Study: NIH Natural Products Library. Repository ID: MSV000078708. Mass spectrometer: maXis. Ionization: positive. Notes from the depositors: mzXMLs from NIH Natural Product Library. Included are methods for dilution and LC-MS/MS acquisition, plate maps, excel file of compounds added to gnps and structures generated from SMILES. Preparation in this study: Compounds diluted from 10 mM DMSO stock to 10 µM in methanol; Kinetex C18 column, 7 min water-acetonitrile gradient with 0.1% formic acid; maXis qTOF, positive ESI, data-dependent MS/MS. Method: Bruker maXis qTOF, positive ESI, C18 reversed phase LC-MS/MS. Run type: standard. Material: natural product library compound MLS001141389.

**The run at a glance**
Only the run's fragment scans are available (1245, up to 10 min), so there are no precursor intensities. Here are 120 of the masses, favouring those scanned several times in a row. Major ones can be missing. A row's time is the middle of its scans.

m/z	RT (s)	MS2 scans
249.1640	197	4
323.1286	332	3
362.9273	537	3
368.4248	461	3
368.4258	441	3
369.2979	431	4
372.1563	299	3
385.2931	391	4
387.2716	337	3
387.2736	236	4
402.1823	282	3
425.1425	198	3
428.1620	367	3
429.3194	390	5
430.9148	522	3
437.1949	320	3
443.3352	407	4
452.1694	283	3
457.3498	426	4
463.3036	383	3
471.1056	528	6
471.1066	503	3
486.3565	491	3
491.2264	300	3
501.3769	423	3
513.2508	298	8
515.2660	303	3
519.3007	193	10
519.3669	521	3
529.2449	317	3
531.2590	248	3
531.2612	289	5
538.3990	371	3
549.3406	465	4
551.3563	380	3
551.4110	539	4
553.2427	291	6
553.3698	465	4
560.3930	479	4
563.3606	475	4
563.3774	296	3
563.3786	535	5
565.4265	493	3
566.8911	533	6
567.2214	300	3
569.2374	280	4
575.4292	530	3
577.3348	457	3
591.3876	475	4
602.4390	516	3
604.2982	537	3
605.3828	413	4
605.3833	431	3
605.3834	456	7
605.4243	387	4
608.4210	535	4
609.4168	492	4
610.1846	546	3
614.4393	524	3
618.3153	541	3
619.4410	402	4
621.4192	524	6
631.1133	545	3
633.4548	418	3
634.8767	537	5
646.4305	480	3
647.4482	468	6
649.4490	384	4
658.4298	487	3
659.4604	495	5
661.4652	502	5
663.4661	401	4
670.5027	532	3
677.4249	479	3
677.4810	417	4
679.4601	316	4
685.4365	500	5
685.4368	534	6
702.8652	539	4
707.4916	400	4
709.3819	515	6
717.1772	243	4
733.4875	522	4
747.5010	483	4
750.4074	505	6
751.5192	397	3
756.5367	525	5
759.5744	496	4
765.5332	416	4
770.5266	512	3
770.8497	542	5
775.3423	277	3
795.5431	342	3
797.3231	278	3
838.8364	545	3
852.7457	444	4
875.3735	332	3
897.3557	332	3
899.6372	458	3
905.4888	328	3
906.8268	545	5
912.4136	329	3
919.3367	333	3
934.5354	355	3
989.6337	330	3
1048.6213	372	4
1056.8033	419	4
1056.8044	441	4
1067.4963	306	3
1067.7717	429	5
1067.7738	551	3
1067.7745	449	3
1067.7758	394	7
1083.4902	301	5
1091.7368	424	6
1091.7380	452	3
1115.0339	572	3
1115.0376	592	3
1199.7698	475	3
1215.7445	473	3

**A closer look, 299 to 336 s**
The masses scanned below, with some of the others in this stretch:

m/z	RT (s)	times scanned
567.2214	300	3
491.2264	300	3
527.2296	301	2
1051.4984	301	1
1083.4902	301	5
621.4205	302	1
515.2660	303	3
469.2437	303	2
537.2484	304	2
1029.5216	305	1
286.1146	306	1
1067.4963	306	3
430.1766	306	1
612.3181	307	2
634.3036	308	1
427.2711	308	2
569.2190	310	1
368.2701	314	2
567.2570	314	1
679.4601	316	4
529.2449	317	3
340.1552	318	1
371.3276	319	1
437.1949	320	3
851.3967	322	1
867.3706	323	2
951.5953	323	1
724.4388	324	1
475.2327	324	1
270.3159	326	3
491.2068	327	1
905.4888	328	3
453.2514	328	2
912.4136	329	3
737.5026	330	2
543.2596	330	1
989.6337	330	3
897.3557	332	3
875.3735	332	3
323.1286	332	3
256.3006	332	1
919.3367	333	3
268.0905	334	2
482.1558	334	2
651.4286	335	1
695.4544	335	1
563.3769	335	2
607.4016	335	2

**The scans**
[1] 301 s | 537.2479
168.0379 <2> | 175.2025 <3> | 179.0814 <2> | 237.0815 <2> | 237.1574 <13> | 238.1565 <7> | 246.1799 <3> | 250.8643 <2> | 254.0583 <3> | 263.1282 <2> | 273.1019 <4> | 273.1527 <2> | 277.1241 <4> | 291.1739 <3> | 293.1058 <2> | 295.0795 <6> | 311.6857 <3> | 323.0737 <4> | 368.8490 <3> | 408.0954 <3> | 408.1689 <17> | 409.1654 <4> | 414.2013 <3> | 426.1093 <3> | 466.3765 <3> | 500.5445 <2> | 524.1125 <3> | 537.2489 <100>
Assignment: Tentatively CCC(C)C(NC(=O)C1Cc2c([nH]c3ccccc23)C2c3ccccc3C(=O)N12)C(=O)NCC1CCCO1 or a related isomer (C30H34N4O4, [M+Na]+). Estimated probability 0.58.
Fragment ions: 168.0379 C4H7N3NaO3+ | 246.1799 C11H24N3O3+ | 273.1527 C9H22N4NaO4+ | 277.1241 C19H17O2+ | 408.0954 C22H15N3NaO4+ (C8H19N lost) | 537.2489 precursor
Candidates for C30H34N4O4 [M+Na]+, with the chance of each: 43% CCC(C)C(NC(=O)C1Cc2c([nH]c3ccccc23)C2c3ccccc3C(=O)N12)C(=O)NCC1CCCO1 | 6% CC(C)CC(NC(=O)C1Cc2c([nH]c3ccccc23)C2c3ccccc3C(=O)N12)C(=O)NCC1CCCO1 | 51% none of these

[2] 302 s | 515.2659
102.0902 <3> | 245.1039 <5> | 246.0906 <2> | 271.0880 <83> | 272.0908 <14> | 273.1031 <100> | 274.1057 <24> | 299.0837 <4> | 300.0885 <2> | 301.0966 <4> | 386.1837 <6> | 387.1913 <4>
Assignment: Elutes with scan 1, and the two masses fit one molecule, C30H34N4O4, as [M+Na]+ there and [M+H]+ here. So this ion is probably C30H35N4O4+.
Fragment ions: 245.1039 C12H13N4O2+ | 271.0880 C18H11N2O+ | 273.1031 C18H13N2O+ | 386.1837 C24H24N3O2+ (C6H11NO2 lost)
Candidates for C30H34N4O4 [M+H]+, with the chance of each: 10% CCC(C)C(NC(=O)C1Cc2c([nH]c3ccccc23)C2c3ccccc3C(=O)N12)C(=O)NCC1CCCO1 | 90% none of these

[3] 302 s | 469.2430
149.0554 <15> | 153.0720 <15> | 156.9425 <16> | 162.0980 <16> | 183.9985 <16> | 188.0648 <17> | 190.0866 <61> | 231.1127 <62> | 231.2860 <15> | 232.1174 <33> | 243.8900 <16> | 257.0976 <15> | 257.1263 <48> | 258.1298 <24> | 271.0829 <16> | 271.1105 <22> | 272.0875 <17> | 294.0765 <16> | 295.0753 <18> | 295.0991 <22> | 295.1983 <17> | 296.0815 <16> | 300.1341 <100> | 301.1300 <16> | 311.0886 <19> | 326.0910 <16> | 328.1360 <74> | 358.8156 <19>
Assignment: Best ion formula, uncertain: C25H33N4O5+. Estimated probability 0.59.
Fragment ions: 149.0554 C4H9N2O4+ | 153.0720 C12H9+ | 190.0866 C11H12NO2+ | 231.1127 C13H15N2O2+ | 232.1174 C10H18NO5+ | 257.0976 C19H13O+ | 271.0829 C13H11N4O3+ (C12H22O2 lost) | 271.1105 C15H15N2O3+ (C10H18N2O2 lost) | 294.0765 C17H12NO4+ (C8H21N3O lost) | 295.0753 C16H11N2O4+ (C9H22N2O lost) | 295.0991 C18H15O4+ (C7H18N4O lost) | 300.1341 C16H18N3O3+ (C9H15NO2 lost) | 301.1300 C15H17N4O3+ (C10H16O2 lost) | 311.0886 C18H15O5+ (C7H18N4 lost) | 328.1360 C22H18NO2+

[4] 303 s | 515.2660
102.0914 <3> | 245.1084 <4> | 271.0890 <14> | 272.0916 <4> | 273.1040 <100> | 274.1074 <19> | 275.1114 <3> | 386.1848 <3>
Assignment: Appears at about the same time as scan 1, and together they fit one molecule, C30H34N4O4, as [M+Na]+ there and [M+H]+ here. The ion is then C30H35N4O4+.
Fragment ions: 271.0890 C18H11N2O+ | 273.1040 C18H13N2O+
Candidates for C30H34N4O4 [M+H]+, with the chance of each: 10% CCC(C)C(NC(=O)C1Cc2c([nH]c3ccccc23)C2c3ccccc3C(=O)N12)C(=O)NCC1CCCO1 | 90% none of these

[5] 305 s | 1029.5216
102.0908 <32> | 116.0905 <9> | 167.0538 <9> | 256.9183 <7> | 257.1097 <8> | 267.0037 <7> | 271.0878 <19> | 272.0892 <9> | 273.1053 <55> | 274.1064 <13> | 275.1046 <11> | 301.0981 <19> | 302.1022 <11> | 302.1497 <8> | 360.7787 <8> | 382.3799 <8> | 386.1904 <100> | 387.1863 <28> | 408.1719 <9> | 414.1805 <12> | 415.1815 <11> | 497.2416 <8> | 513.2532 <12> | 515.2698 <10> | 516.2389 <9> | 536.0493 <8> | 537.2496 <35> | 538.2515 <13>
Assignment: Comes out with scan 1, and the two masses fit one molecule, C30H34N4O4, as [M+Na]+ there and [2M+H]+ here. Going by this scan only: Tentatively CC(C)CC(NC(=O)C1Cc2c([nH]c3ccccc23)C2c3ccccc3C(=O)N12)C(=O)NCC1CCCO1 or a related isomer (C30H34N4O4, [2M+H]+). Estimated probability 0.62. Likely class: Carboxylic acids and derivatives. This ion alone may not settle the call.
Fragment ions: 102.0908 C5H12NO+ | 382.3799 C23H48N3O+

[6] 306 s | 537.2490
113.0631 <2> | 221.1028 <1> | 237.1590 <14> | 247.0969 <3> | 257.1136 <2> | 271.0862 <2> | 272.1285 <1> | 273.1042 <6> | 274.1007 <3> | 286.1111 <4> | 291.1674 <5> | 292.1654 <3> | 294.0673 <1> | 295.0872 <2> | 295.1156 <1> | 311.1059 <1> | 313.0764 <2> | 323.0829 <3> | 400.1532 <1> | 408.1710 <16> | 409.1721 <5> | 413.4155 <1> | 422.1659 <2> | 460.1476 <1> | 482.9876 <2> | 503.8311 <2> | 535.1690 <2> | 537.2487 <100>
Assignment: Tentatively CC(C)CC(NC(=O)C1Cc2c([nH]c3ccccc23)C2c3ccccc3C(=O)N12)C(=O)NCC1CCCO1 or a related isomer (C30H34N4O4, [M+Na]+). Estimated probability 0.64. Likely class: Carboxylic acids and derivatives. This ion alone may not settle the call.
Fragment ions: 257.1136 C14H18NaO3+ | 273.1042 C18H13N2O+ | 274.1007 C17H12N3O+ | 291.1674 C14H24N2NaO3+ | 537.2487 precursor

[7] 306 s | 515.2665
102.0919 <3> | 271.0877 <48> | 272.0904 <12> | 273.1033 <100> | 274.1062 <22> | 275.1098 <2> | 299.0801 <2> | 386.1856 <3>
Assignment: Appears at about the same time as scan 1, and together they fit one molecule, C30H34N4O4, as [M+Na]+ there and [M+H]+ here. So this ion is probably C30H35N4O4+.
Fragment ions: 271.0877 C18H11N2O+ | 273.1033 C18H13N2O+
Candidates for C30H34N4O4 [M+H]+, with the chance of each: 10% CCC(C)C(NC(=O)C1Cc2c([nH]c3ccccc23)C2c3ccccc3C(=O)N12)C(=O)NCC1CCCO1 | 90% none of these

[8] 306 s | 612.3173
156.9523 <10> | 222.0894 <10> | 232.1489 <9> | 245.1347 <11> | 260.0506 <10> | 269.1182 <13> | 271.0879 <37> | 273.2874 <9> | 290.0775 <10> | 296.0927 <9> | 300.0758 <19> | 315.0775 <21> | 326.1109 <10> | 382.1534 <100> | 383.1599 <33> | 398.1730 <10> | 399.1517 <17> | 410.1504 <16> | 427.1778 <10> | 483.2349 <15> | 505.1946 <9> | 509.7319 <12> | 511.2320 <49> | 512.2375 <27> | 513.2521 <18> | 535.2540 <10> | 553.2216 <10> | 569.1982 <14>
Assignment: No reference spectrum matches. Formula candidates: C34H46NO9+, score 0.11.

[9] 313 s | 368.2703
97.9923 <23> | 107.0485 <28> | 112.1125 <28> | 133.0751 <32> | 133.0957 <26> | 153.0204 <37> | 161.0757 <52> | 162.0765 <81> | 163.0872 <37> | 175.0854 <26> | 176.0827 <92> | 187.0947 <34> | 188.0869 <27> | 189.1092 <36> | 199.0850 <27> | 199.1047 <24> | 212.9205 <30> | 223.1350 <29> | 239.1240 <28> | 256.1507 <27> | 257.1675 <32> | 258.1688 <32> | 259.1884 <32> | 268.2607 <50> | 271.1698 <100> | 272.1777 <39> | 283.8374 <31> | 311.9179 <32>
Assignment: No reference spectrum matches. No formula scored well. Low-mass fragments fit 133.0957 C5H13N2O2+, 112.1125 C7H14N+.

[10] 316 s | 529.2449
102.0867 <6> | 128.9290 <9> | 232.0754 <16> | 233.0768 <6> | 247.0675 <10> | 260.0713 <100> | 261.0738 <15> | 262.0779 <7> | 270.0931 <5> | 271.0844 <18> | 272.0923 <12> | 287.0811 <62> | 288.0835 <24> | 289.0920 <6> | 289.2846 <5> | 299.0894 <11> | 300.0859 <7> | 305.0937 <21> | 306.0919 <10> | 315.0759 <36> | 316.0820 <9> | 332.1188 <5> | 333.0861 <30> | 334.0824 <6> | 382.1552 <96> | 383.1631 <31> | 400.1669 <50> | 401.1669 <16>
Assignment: Ion C30H33N4O5+, likely [M+H]+ of C30H32N4O5; structure open. Estimated probability 0.92.
Fragment ions: 232.0754 C16H10NO+ | 260.0713 C17H10NO2+ | 270.0931 C19H12NO+ | 272.0923 C15H14NO4+ | 289.0920 C13H13N4O4+ | 299.0894 C17H15O5+ | 300.0859 C16H14NO5+ | 306.0919 C22H12NO+ | 333.0861 C19H13N2O4+ (C11H20N2O lost) | 334.0824 C18H12N3O4+ (C12H21NO lost) | 382.1552 C24H20N3O2+ (C6H13NO3 lost) | 401.1669 C28H21N2O+

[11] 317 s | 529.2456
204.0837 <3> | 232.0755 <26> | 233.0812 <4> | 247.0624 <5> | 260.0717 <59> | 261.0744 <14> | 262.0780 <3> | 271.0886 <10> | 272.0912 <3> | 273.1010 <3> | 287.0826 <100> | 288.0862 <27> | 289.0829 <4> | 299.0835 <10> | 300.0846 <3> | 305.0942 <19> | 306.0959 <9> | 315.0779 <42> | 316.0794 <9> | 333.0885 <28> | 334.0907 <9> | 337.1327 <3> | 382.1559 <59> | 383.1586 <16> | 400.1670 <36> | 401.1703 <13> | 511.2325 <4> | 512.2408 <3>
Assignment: Ion C30H33N4O5+, likely [M+H]+ of C30H32N4O5; structure open. Estimated probability 0.94.
Fragment ions: 232.0755 C16H10NO+ | 260.0717 C17H10NO2+ | 271.0886 C18H11N2O+ | 287.0826 C18H11N2O2+ | 289.0829 C14H13N2O5+ | 299.0835 C19H11N2O2+ | 315.0779 C19H11N2O3+ | 333.0885 C19H13N2O4+ (C11H20N2O lost) | 511.2325 C30H31N4O4+ (H2O lost)

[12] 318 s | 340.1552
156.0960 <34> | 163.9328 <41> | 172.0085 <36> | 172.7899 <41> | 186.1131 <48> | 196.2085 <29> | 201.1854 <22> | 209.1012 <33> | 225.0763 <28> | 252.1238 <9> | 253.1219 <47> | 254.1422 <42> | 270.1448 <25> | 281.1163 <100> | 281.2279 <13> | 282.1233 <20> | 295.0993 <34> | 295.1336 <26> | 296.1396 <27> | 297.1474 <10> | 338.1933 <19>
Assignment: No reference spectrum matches. No formula scored well. Neutral losses: CH3NO to 295.1336, C2H7N to 295.0993.

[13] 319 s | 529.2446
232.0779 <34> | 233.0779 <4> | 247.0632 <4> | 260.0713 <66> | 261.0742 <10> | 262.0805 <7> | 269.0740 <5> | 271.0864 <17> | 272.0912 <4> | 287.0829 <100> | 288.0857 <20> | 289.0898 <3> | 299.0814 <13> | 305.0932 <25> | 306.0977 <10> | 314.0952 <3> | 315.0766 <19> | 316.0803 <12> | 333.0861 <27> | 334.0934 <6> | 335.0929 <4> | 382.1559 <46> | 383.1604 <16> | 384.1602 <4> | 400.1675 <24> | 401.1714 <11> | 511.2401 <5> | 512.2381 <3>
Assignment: Ion C30H33N4O5+, likely [M+H]+ of C30H32N4O5; structure open. Estimated probability 0.93.
Fragment ions: 232.0779 C16H10NO+ | 260.0713 C17H10NO2+ | 262.0805 C12H12N3O4+ | 305.0932 C18H13N2O3+ | 333.0861 C19H13N2O4+ (C11H20N2O lost) | 511.2401 C30H31N4O4+ (H2O lost)

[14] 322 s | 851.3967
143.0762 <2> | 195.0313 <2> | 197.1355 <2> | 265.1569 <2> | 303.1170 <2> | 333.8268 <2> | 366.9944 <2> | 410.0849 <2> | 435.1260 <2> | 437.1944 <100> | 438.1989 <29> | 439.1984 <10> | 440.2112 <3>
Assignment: Best ion formula, uncertain: C48H60NaO12+. Estimated probability 0.67.

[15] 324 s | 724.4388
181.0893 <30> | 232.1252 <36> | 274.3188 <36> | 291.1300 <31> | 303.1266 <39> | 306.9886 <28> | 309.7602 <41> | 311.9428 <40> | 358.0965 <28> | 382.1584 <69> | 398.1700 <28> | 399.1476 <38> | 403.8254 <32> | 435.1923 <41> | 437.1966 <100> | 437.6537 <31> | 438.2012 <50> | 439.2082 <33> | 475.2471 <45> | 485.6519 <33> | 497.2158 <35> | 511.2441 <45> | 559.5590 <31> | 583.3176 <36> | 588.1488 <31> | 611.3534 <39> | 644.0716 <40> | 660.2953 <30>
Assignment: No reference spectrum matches. Formula candidates: C35H67NO12P+, score 0.16.

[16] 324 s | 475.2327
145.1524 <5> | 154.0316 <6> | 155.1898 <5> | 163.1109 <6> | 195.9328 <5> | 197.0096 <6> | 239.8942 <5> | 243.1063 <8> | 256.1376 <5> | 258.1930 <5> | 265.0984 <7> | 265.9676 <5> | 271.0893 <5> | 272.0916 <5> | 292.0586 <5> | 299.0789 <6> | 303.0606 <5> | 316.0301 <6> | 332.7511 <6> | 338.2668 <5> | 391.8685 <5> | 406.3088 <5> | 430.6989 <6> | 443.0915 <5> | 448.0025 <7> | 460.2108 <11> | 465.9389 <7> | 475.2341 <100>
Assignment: Ion formula C25H32N4NaO4+; adduct and structure open. This ion alone may not settle the call.

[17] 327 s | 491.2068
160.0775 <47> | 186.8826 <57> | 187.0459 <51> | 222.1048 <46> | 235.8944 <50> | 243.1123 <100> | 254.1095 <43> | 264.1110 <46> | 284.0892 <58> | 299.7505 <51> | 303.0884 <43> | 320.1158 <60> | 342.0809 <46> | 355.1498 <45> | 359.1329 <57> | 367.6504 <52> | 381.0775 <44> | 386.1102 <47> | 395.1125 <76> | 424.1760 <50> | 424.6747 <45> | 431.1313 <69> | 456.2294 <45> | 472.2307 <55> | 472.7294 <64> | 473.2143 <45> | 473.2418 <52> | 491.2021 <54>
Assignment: Ion C25H32KN4O4+, likely [M+K]+ of C25H32N4O4; structure open. This ion alone may not settle the call. Estimated probability 0.78.
Fragment ions: 160.0775 C10H10NO+ | 187.0459 C5H7N4O4+ | 355.1498 C23H24KO+ (C2H8N4O3 lost) | 491.2021 precursor

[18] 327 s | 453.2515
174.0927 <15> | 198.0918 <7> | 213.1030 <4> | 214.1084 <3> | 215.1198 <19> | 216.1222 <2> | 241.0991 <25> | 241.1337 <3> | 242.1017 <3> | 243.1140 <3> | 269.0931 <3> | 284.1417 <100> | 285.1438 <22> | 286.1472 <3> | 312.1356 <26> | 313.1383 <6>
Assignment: Appears at about the same time as scan 17, and together they fit one molecule, C25H32N4O4, as [M+K]+ there and [M+H]+ here. That would make the ion C25H33N4O4+.
Fragment ions: 174.0927 C11H12NO+ | 198.0918 C13H12NO+ | 215.1198 C13H15N2O+ | 284.1417 C16H18N3O2+ (C9H15NO2 lost)

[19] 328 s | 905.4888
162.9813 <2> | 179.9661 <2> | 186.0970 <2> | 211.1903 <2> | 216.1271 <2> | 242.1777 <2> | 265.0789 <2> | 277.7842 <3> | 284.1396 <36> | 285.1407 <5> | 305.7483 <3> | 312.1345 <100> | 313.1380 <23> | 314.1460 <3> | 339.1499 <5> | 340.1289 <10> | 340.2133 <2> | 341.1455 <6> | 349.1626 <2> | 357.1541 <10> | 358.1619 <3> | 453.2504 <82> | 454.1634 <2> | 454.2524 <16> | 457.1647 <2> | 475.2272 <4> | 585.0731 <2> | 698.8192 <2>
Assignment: Appears at about the same time as scan 17, and together they fit one molecule, C25H32N4O4, as [M+K]+ there and [2M+H]+ here. The ion is then C50H65N8O8+.
Fragment ions: 284.1396 C16H18N3O2+

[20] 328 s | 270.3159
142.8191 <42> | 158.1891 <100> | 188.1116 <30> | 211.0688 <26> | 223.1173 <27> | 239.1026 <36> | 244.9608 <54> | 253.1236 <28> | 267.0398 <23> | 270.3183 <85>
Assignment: Best ion formula, uncertain: C18H40N+. Some main peaks are unassigned, so the spectrum may be mixed.

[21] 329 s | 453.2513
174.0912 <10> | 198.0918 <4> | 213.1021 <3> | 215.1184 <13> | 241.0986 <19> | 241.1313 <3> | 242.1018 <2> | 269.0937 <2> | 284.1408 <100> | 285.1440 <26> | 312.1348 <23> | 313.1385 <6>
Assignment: Appears at about the same time as scan 17, and together they fit one molecule, C25H32N4O4, as [M+K]+ there and [M+H]+ here. That would make the ion C25H33N4O4+.
Fragment ions: 174.0912 C11H12NO+ | 198.0918 C13H12NO+ | 215.1184 C13H15N2O+ | 241.0986 C14H13N2O2+ | 284.1408 C16H18N3O2+ (C9H15NO2 lost) | 312.1348 C17H18N3O3+ (C8H15NO lost)

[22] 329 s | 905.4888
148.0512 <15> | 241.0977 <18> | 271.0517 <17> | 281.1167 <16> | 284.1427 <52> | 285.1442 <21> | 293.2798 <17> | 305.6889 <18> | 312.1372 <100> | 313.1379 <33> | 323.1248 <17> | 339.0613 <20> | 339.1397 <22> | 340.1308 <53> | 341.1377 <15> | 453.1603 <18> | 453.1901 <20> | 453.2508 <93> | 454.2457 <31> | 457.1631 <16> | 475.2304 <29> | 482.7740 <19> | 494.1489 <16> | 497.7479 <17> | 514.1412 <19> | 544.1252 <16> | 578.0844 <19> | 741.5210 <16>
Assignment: Comes out with scan 17, and together they fit one molecule, C25H32N4O4, as [M+K]+ there and [2M+H]+ here. That would make the ion C50H65N8O8+.
Fragment ions: 148.0512 C7H6N3O+ | 293.2798 C11H33N8O+ | 544.1252 C25H18N7O8+

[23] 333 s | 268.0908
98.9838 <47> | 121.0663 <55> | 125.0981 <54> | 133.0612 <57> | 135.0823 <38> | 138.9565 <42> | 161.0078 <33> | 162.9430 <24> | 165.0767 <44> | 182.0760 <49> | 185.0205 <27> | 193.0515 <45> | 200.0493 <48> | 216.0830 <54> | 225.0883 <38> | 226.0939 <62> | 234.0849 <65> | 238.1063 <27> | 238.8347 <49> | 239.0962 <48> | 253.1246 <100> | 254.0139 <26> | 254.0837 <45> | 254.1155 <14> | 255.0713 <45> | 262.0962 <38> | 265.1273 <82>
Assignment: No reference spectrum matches. No formula scored well. Neutral losses: HNCO to 225.0883.

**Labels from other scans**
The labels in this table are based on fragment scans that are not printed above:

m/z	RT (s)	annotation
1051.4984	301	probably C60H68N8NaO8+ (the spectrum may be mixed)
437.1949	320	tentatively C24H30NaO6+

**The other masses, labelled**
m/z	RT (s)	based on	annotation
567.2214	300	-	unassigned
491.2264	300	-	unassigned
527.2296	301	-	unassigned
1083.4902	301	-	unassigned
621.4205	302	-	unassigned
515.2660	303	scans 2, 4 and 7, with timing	probably [M+H]+ of the molecule that gives 537.2484 (C30H34N4O4)
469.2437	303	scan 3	tentatively C25H33N4O5+
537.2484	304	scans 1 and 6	tentatively CCC(C)C(NC(=O)C1Cc2c([nH]c3ccccc23)C2c3ccccc3C(=O)N12)C(=O)NCC1CCCO1 or an isomer, C30H34N4O4 [M+Na]+
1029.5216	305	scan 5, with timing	tentatively CC(C)CC(NC(=O)C1Cc2c([nH]c3ccccc23)C2c3ccccc3C(=O)N12)C(=O)NCC1CCCO1 or an isomer, C30H34N4O4 [2M+H]+, though it may just be [2M+H]+ of the molecule that gives 537.2484 (C30H34N4O4)
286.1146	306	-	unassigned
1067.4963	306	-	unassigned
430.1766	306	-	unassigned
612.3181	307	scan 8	unassigned
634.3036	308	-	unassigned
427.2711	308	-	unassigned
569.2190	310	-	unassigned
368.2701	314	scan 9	unassigned
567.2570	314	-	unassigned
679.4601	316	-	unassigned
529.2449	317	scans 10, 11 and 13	probably C30H32N4O5 [M+H]+
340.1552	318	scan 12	unassigned
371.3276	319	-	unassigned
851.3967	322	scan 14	tentatively C48H60NaO12+
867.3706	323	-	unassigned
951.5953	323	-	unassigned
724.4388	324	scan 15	unassigned
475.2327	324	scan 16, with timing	probably [M+Na]+ of the molecule that gives 491.2068 (C25H32N4O4)
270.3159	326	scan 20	tentatively C18H40N+ (the spectrum may be mixed)
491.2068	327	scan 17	probably C25H32N4O4 [M+K]+
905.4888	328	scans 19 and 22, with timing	probably [2M+H]+ of the molecule that gives 491.2068 (C25H32N4O4)
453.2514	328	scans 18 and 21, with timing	probably [M+H]+ of the molecule that gives 491.2068 (C25H32N4O4)
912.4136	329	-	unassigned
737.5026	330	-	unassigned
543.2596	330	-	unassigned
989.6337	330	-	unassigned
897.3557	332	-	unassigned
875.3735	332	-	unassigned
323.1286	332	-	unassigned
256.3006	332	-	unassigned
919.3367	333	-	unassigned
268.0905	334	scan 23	unassigned
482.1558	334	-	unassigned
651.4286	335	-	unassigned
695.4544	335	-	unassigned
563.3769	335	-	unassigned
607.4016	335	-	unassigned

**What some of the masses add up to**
- At 304 s, 2 masses probably come from one molecule, tentatively CCC(C)C(NC(=O)C1Cc2c([nH]c3ccccc23)C2c3ccccc3C(=O)N12)C(=O)NCC1CCCO1 or an isomer (C30H34N4O4): 537.2484 [M+Na]+ and 515.2660 [M+H]+.
- At 327 s, 4 masses probably come from one molecule, C25H32N4O4: 491.2068 [M+K]+, 453.2514 [M+H]+, 475.2327 [M+Na]+ and 905.4888 [2M+H]+.